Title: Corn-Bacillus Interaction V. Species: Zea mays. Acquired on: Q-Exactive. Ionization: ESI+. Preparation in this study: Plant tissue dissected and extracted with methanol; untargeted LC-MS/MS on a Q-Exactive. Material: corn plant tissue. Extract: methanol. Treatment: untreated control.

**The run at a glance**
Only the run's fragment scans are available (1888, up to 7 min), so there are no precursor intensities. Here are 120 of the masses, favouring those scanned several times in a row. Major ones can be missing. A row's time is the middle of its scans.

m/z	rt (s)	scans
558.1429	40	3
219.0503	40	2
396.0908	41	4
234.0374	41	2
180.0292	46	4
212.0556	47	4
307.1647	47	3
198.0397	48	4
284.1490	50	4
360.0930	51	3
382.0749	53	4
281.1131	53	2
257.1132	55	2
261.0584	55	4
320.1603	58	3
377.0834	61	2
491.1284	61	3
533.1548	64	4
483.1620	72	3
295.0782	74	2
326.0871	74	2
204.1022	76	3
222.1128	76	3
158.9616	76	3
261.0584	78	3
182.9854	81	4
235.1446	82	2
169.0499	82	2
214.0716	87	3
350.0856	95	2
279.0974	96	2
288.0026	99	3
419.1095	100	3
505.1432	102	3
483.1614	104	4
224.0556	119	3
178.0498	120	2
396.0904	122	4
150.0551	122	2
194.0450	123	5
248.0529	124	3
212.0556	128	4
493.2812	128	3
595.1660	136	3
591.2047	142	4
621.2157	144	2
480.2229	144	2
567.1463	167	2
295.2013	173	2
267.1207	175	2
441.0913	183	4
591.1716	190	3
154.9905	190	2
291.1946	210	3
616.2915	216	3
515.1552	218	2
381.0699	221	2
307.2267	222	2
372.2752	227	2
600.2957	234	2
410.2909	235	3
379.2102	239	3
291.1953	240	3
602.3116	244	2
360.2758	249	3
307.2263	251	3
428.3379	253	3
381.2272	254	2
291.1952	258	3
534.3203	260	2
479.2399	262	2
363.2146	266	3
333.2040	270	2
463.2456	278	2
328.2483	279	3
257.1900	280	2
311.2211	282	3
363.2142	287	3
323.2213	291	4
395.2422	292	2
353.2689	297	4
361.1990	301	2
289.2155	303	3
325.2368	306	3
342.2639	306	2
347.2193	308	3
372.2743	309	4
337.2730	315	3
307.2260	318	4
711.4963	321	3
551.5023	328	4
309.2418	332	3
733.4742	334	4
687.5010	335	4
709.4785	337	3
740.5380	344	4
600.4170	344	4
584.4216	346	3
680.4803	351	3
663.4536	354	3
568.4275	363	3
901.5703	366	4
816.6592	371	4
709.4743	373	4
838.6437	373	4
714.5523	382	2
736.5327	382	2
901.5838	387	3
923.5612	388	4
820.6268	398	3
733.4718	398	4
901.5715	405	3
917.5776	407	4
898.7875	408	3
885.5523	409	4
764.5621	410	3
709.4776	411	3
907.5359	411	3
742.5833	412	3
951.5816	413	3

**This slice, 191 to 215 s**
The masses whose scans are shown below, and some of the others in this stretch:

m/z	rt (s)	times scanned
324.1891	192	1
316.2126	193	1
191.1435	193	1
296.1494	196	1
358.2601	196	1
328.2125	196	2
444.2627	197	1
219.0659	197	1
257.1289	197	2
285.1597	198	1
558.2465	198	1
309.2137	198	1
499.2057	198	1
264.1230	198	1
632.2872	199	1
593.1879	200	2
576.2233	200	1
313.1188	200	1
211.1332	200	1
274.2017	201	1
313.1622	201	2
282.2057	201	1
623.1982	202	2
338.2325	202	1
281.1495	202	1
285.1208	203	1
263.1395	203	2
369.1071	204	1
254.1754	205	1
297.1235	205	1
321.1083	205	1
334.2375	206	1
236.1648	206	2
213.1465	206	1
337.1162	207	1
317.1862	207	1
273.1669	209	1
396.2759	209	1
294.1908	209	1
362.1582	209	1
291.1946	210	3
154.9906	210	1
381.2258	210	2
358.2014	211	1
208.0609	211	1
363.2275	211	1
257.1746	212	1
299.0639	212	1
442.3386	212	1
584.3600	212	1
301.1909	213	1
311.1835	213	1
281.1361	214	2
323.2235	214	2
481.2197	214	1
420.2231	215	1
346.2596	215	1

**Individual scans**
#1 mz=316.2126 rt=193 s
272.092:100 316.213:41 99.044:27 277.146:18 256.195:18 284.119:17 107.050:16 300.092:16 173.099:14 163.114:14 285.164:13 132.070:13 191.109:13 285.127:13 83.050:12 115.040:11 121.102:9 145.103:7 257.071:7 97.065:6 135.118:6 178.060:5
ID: Ion formula probably C16H30NO5+. A better scan would help confirm this. Some main peaks are unassigned, so the spectrum may be mixed.

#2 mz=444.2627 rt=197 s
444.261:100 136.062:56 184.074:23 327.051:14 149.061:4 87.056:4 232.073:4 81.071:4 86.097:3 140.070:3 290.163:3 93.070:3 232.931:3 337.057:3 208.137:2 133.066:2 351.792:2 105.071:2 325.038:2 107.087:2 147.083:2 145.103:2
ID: Low-mass fragments fit 87.056 C3H7N2O+, 86.097 C5H12N+, 81.071 C6H9+.

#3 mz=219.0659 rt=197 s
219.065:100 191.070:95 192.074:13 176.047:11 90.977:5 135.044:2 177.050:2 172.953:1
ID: C12H11O4+; most likely C12H10O4 as [M+H]+. No structure assigned.
Ranked candidates for C12H10O4 [M+H]+: 4-hydroxy-7-methoxy-3-methylnaphthalene-1,2-dione, COc1ccc2c(c1)C(=O)C(=O)C(C)=C2O, p=0.09 | 5-hydroxy-2-methoxy-7-methylnaphthalene-1,4-dione, COC1=CC(=O)c2c(O)cc(C)cc2C1=O, p=0.05 | 8-Hydroxy-2-methoxy-6-methyl-1,4-naphthoquinone, COC1=CC(=O)c2cc(C)cc(O)c2C1=O, p=0.04 | not listed, p=0.82
Annotated peaks: m/z 219.065 C12H11O4+ precursor | m/z 191.070 C11H11O3+ loss of CO | m/z 176.047 C10H8O3+•

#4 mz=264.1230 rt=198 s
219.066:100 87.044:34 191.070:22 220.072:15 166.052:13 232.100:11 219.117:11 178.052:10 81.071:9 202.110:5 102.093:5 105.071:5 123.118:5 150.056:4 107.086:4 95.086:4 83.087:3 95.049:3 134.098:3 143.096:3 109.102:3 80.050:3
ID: Ion formula C14H18NO4+; adduct and structure open.
Annotated peaks: m/z 220.072 C12H12O4+• | m/z 219.066 C12H11O4+ loss of C2H7N | m/z 191.070 C11H11O3+ loss of C3H7NO | m/z 107.086 C8H11+ | m/z 105.071 C8H9+ | m/z 102.093 C5H12NO+ | m/z 87.044 C4H7O2+ | m/z 81.071 C6H9+

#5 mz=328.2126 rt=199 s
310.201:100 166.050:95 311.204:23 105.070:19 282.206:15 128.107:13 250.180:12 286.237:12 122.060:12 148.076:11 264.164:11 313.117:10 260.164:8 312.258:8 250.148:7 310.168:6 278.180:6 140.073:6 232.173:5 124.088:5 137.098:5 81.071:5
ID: Ion formula C17H30NO5+; adduct and structure open.
Annotated peaks: m/z 310.201 C17H28NO4+ loss of H2O | m/z 282.206 C16H28NO3+ loss of CH2O2 | m/z 260.164 C16H22NO2+ | m/z 250.180 C15H24NO2+ loss of C2H6O3 | m/z 166.050 C8H8NO3+ | m/z 148.076 C9H10NO+ | m/z 128.107 C7H14NO+ | m/z 122.060 C7H8NO+ | m/z 105.070 C8H9+ | m/z 81.071 C6H9+

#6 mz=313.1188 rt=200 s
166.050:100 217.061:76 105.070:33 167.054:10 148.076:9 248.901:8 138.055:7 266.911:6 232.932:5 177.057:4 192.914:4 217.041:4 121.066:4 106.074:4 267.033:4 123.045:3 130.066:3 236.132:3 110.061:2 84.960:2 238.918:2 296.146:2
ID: C17H17N2O4+; most likely C17H16N2O4 as [M+H]+. No structure assigned.
Ranked candidates for C17H16N2O4 [M+H]+: COc1ccc2c(c1)oc(=O)n2C(=O)NCCc1ccccc1 (in silico), p=0.08 | COc1ccc2oc(=O)n(C(=O)NCCc3ccccc3)c2c1 (in silico), p=0.06 | not listed, p=0.86
Annotated peaks: m/z 217.061 C11H9N2O3+ loss of C6H8O | m/z 166.050 C8H8NO3+ | m/z 148.076 C9H10NO+ | m/z 138.055 C7H8NO2+ | m/z 105.070 C8H9+

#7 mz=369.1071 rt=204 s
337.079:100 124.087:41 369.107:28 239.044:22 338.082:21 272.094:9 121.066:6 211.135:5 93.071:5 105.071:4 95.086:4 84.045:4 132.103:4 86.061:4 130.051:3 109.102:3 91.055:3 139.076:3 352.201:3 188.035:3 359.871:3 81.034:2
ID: Mass differences fit CH4O to 337.079. Low-mass fragments fit 121.066 C8H9O+. Tentative formulas, best first: C19H17N2O6+, score 0.27.

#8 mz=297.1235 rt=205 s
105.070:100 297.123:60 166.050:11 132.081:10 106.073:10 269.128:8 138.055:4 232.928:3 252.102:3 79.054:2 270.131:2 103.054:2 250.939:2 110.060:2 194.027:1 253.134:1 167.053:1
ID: Ion formula probably C17H17N2O3+.
Ranked candidates: CCc1cc(=O)oc2nc(CCc3ccccc3)[nH]c(=O)c12 as [M+H]+, p=0.05 | COc1cc2c(cc1O)N=CC1CC3C=CC=CC3N1C2=O as [M+H]+, p=0.04 | O=C(O)C1=CC(=CC=NCCc2ccccc2)CC(C(=O)O)N1 as [M+H-H2O]+, p=0.04 | not listed, p=0.87
Annotated peaks: m/z 297.123 C17H17N2O3+ precursor | m/z 269.128 C16H17N2O2+ loss of CO | m/z 166.050 C8H8NO3+ | m/z 132.081 C9H10N+ | m/z 105.070 C8H9+

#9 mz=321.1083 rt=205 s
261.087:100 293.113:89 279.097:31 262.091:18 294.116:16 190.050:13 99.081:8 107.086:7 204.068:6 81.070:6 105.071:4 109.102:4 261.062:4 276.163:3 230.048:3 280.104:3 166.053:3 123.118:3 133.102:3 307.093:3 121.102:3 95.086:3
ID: Mass differences fit CO to 293.113, C2H2O to 279.097, C2H4O2 to 261.087. Tentative formulas, best first: C15H17N2O6+, score 0.54. Top candidate: [M+H]+ of C15H16N2O6. Assuming C15H17N2O6+: peaks explained: 293.113 C14H17N2O5+, 279.097 C13H15N2O5+, 261.087 C13H13N2O4+, 190.050 C10H8NO3+, 109.102 C8H13+, 107.086 C8H11+, 105.071 C8H9+, 99.081 C6H11O+, 81.070 C6H9+.

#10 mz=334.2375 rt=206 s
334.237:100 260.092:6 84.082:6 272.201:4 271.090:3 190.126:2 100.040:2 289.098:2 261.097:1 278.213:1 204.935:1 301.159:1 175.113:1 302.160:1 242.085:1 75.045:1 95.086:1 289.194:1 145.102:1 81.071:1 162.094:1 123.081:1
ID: C20H32NO3+; most likely C20H31NO3 as [M+H]+. No structure assigned.

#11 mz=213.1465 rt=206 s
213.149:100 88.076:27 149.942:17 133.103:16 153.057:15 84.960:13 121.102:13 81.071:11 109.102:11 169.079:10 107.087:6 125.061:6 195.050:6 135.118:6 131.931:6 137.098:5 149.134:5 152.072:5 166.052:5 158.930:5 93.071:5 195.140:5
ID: Not annotated.

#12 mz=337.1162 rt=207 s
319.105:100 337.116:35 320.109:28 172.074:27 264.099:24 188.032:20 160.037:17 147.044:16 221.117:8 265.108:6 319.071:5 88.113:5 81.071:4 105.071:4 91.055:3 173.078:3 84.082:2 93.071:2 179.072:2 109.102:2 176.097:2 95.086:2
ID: C17H18N2NaO4+; most likely C17H18N2O4 as [M+Na]+. No structure assigned.
Annotated peaks: m/z 337.116 C17H18N2NaO4+ precursor | m/z 319.105 C17H16N2NaO3+ loss of H2O | m/z 264.099 C15H15NNaO2+ loss of C2H3NO2 | m/z 221.117 C13H17O3+ | m/z 188.032 C8H7NNaO3+ | m/z 172.074 C9H11NNaO+ | m/z 160.037 C7H7NNaO2+ | m/z 147.044 C9H7O2+

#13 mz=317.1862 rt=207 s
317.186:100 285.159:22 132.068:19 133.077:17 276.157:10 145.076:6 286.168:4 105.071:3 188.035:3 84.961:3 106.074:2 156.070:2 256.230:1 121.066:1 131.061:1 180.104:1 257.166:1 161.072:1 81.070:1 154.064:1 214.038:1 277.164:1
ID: Ion formula probably C18H25N2O3+. Class: Quinolines and derivatives.
Annotated peaks: m/z 317.186 C18H25N2O3+ precursor | m/z 286.168 C17H22N2O2+• | m/z 285.159 C17H21N2O2+ loss of CH4O | m/z 257.166 C16H21N2O+ loss of C2H4O2 | m/z 188.035 C10H6NO3+ | m/z 154.064 C11H8N+ | m/z 145.076 C9H9N2+ | m/z 133.077 C8H9N2+ | m/z 132.068 C8H8N2+• | m/z 131.061 C8H7N2+ | m/z 121.066 C8H9O+ | m/z 105.071 C8H9+ | m/z 81.070 C6H9+

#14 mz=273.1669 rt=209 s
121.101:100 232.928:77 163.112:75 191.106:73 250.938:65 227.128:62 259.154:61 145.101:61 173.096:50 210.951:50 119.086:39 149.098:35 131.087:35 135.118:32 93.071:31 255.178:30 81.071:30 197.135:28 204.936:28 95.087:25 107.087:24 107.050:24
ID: C14H25O5+; most likely C14H24O5 as [M+H]+. No structure assigned.
Annotated peaks: m/z 259.154 C13H23O5+ loss of CH2 | m/z 227.128 C12H19O4+ loss of C2H6O | m/z 191.106 C12H15O2+ | m/z 173.096 C12H13O+ | m/z 163.112 C11H15O+ | m/z 145.101 C11H13+ | m/z 121.101 C9H13+ | m/z 119.086 C9H11+ | m/z 107.087 C8H11+ | m/z 107.050 C7H7O+ | m/z 95.087 C7H11+ | m/z 93.071 C7H9+ | m/z 81.071 C6H9+

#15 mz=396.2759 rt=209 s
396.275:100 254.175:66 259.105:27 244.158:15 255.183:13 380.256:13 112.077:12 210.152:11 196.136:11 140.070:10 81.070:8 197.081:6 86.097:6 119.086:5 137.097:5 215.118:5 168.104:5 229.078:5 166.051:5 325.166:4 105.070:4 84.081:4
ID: Ion formula probably C22H38NO5+.
Ranked candidates for C22H34O5 [M+NH4]+: Pleuromutilin, C=CC1(C)CC(OC(=O)CO)C2(C)C(C)CCC3(CCC(=O)C32)C(C)C1O, p=0.10 | not listed, p=0.90
Annotated peaks: m/z 396.275 C22H38NO5+ precursor | m/z 380.256 C22H36O5+• | m/z 254.175 C14H24NO3+ | m/z 197.081 C10H13O4+ | m/z 166.051 C8H8NO3+ | m/z 140.070 C7H10NO2+ | m/z 137.097 C9H13O+ | m/z 119.086 C9H11+ | m/z 112.077 C6H10NO+ | m/z 105.070 C8H9+ | m/z 86.097 C5H12N+ | m/z 84.081 C5H10N+ | m/z 81.070 C6H9+

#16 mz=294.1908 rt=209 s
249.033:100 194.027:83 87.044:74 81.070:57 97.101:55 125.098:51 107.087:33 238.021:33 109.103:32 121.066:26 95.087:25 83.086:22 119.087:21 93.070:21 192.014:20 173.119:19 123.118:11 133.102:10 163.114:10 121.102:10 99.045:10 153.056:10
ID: Low-mass fragments fit 133.102 C10H13+, 121.102 C9H13+, 119.087 C9H11+, 97.101 C7H13+, 95.087 C7H11+, 93.070 C7H9+, 87.044 C4H7O2+, 83.086 C6H11+, 81.070 C6H9+.

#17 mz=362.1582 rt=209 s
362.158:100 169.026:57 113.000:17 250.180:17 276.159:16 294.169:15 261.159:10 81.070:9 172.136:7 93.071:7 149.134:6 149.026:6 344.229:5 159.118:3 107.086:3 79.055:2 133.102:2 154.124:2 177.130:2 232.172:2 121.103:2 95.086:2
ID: Mass differences fit C3H2O3 to 276.159. Low-mass fragments fit 93.071 C7H9+, 81.070 C6H9+.

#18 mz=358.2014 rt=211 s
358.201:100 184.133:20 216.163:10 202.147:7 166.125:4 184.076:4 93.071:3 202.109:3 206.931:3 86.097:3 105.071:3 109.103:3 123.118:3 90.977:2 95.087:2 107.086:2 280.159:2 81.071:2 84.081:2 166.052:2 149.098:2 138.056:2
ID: Low-mass fragments fit 138.056 C7H8NO2+, 123.118 C9H15+, 107.086 C8H11+, 105.071 C8H9+, 95.087 C7H11+, 93.071 C7H9+, 86.097 C5H12N+, 84.081 C5H10N+, 81.071 C6H9+.

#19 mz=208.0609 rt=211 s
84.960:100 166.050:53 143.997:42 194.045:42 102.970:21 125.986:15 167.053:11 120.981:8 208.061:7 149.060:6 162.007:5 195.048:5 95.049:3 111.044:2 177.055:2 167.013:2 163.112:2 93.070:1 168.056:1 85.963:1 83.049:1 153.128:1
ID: Reads as calcium adduct ion (CaC4H14N3O4+).

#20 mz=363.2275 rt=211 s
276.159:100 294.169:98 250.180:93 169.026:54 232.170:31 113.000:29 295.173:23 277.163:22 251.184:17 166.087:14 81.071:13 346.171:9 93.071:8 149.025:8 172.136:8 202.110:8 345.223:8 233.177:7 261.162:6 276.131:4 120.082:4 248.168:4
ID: Low-mass fragments fit 93.071 C7H9+, 81.071 C6H9+.

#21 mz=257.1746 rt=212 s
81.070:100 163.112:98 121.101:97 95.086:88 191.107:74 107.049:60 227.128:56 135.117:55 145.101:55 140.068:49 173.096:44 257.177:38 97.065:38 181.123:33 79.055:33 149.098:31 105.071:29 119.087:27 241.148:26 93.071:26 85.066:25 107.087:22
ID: Ion formula C14H25O4+; adduct and structure open.
Annotated peaks: m/z 257.177 C14H25O4+ precursor | m/z 227.128 C12H19O4+ loss of C2H6 | m/z 191.107 C12H15O2+ | m/z 181.123 C11H17O2+ loss of C3H8O2 | m/z 173.096 C12H13O+ | m/z 163.112 C11H15O+ | m/z 145.101 C11H13+ | m/z 135.117 C10H15+ | m/z 121.101 C9H13+ | m/z 107.087 C8H11+ | m/z 107.049 C7H7O+ | m/z 97.065 C6H9O+ | m/z 95.086 C7H11+ | m/z 93.071 C7H9+ | m/z 85.066 C5H9O+ | m/z 81.070 C6H9+ | m/z 79.055 C6H7+

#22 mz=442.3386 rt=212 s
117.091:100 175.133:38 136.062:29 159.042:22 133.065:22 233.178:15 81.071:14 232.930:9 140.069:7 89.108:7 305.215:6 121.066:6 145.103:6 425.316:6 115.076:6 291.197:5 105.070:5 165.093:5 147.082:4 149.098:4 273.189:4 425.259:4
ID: Tentatively PPG (7), CC(O)COC(C)COC(C)COC(C)COC(C)COC(C)COC(C)CO or a related isomer (C21H44O8, [M+NH4]+). Another ion of the same compound would help confirm this.
Annotated peaks: m/z 233.178 C15H23NO+• | m/z 175.133 C9H19O3+ | m/z 133.065 C9H9O+ | m/z 121.066 C8H9O+ | m/z 117.091 C6H13O2+ | m/z 115.076 C6H11O2+ | m/z 105.070 C8H9+ | m/z 81.071 C6H9+

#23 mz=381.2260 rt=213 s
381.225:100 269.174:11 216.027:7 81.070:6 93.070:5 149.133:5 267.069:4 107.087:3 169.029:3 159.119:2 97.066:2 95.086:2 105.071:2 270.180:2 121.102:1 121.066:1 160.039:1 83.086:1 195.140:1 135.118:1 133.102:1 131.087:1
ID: Ion formula probably C21H33O6+. A better scan would help confirm this.
Annotated peaks: m/z 381.225 C21H33O6+ precursor | m/z 269.174 C15H25O4+ | m/z 149.133 C11H17+ | m/z 135.118 C10H15+ | m/z 133.102 C10H13+ | m/z 131.087 C10H11+ | m/z 121.102 C9H13+ | m/z 121.066 C8H9O+ | m/z 105.071 C8H9+ | m/z 97.066 C6H9O+ | m/z 95.086 C7H11+ | m/z 93.070 C7H9+ | m/z 83.086 C6H11+ | m/z 81.070 C6H9+

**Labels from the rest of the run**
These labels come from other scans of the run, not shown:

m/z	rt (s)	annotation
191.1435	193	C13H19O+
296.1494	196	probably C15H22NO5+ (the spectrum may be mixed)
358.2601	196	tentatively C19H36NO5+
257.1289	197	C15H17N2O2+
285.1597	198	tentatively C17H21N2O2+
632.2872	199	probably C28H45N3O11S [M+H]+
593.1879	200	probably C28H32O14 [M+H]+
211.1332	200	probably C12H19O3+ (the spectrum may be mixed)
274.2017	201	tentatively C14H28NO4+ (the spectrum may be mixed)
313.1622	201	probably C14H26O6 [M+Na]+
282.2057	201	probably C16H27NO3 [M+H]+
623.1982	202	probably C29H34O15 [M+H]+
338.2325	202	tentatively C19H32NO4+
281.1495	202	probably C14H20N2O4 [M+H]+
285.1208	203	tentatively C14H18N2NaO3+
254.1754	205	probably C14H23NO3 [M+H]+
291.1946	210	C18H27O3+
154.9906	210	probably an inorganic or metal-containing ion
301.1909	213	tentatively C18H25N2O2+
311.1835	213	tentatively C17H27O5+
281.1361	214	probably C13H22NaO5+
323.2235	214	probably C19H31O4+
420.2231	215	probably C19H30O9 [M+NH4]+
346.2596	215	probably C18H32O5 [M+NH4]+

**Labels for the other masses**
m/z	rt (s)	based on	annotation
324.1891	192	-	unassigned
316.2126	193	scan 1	tentatively C16H30NO5+ (the spectrum may be mixed)
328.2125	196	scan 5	C17H30NO5+
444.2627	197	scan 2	unassigned
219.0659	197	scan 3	probably C12H10O4 [M+H]+
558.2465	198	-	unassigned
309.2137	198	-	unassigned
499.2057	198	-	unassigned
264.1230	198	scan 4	C14H18NO4+
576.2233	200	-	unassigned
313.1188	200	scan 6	probably C17H16N2O4 [M+H]+
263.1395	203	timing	probably [M+H-H2O]+ of the molecule that gives 281.1495 (C14H20N2O4)
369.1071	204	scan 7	unassigned
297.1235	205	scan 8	tentatively C17H17N2O3+
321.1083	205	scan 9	unassigned
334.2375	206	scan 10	probably C20H31NO3 [M+H]+
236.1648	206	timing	probably [M+H-H2O]+ of the molecule that gives 254.1754 (C14H23NO3)
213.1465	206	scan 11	unassigned
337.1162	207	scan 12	probably C17H18N2O4 [M+Na]+
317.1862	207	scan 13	tentatively C18H25N2O3+
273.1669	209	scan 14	probably C14H24O5 [M+H]+
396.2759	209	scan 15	tentatively C22H38NO5+
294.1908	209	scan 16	unassigned
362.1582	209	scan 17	unassigned
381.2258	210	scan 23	tentatively C21H33O6+
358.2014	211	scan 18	unassigned
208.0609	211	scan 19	probably a calcium adduct ion
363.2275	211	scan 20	unassigned
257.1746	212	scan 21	C14H25O4+
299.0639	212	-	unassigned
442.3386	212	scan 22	tentatively PPG (7) or an isomer, C21H44O8 [M+NH4]+, usually a lab contaminant
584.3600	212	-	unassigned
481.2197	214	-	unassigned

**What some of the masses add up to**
- At 202 s, 2 masses probably come from one molecule, C14H20N2O4: 281.1495 [M+H]+ and 263.1395 [M+H-H2O]+.
- At 205 s, 2 masses probably come from one molecule, C14H23NO3: 254.1754 [M+H]+ and 236.1648 [M+H-H2O]+.